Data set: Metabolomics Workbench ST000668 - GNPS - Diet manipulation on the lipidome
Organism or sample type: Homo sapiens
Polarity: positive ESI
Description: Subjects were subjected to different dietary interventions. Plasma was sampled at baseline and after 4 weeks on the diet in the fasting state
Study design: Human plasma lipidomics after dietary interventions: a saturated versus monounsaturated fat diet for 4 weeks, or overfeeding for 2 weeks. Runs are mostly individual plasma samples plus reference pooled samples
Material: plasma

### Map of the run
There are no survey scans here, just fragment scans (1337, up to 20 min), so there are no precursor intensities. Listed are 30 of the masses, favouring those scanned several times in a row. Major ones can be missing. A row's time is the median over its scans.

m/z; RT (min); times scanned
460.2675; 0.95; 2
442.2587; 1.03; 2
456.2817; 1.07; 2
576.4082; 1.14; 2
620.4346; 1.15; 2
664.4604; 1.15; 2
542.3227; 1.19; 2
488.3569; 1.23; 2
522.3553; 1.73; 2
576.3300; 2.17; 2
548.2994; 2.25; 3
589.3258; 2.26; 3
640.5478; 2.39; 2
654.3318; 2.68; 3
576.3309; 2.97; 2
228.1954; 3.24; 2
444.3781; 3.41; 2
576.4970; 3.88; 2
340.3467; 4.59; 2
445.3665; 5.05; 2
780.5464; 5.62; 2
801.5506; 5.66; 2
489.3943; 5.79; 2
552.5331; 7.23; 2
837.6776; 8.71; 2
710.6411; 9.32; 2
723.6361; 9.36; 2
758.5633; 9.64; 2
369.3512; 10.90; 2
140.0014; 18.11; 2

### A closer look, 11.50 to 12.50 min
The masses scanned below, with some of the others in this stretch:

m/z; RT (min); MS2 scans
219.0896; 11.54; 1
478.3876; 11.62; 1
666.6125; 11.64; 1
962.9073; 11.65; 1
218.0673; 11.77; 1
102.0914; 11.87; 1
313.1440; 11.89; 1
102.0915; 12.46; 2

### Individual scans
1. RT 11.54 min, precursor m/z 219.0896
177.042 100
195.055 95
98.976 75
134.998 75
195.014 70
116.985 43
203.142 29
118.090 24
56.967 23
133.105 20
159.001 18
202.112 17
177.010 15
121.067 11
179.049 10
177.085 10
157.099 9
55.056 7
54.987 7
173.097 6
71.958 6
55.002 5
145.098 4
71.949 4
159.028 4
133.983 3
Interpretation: Reads as metal adduct ion.

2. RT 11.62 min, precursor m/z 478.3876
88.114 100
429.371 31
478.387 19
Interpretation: Tentative composition C29H52NO4+. The call may need more than this one scan. Some main peaks are unassigned, so the spectrum may be mixed.

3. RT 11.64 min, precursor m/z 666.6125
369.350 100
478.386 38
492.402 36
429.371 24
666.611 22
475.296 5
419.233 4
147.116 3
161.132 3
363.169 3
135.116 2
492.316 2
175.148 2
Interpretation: cholesteryl ester; CE 18:2; C45H76O2; [M+NH4]+. The chain is known only by its carbons and double bonds.
Assigned peaks:
- 369.350 C27H45+
- 429.371 C29H49O2+
- 666.611 C45H80NO2+ (precursor)

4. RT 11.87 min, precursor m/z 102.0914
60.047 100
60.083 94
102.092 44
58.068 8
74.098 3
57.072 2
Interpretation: Tentative composition C5H12NO+.

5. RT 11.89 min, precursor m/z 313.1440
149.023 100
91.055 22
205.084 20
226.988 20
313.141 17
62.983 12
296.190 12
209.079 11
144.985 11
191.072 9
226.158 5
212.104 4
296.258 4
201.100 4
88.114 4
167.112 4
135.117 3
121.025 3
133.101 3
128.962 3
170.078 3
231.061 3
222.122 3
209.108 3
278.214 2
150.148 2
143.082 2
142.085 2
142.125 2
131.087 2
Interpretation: [M+H]+ of C19H20O4; a weak lead is Benzyl butyl phthalate, CCCCOC(=O)c1ccccc1C(=O)OCc1ccccc1 or something close to it.
Chance of each structure for C19H20O4 [M+H]+:
- Benzyl butyl phthalate, CCCCOC(=O)c1ccccc1C(=O)OCc1ccccc1 (23%)
- 1-O-butyl 2-O-(3-methylphenyl) benzene-1,2-dicarboxylate, CCCCOC(=O)c1ccccc1C(=O)Oc1cccc(C)c1 (4%)
- other (73%)
Assigned peaks:
- 91.055 C7H7+
- 149.023 C8H5O3+
- 313.141 C19H21O4+ (precursor)

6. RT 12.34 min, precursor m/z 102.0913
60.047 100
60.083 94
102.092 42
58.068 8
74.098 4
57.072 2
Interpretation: Tentative composition C5H12NO+.

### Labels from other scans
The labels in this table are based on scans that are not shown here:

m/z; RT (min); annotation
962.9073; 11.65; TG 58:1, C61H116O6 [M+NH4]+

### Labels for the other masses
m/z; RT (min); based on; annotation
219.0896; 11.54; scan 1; probably a metal adduct ion
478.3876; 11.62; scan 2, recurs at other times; tentatively C29H52NO4+ (the spectrum may be mixed) (perhaps background, or a peak's tail)
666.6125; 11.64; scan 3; CE 18:2, C45H76O2 [M+NH4]+
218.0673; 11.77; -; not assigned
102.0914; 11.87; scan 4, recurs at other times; tentatively C5H12NO+ (perhaps background, or a peak's tail)
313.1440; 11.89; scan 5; tentatively Benzyl butyl phthalate or an isomer, C19H20O4 [M+H]+, usually a lab contaminant
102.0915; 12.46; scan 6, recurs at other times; tentatively C5H12NO+ (perhaps background, or a peak's tail)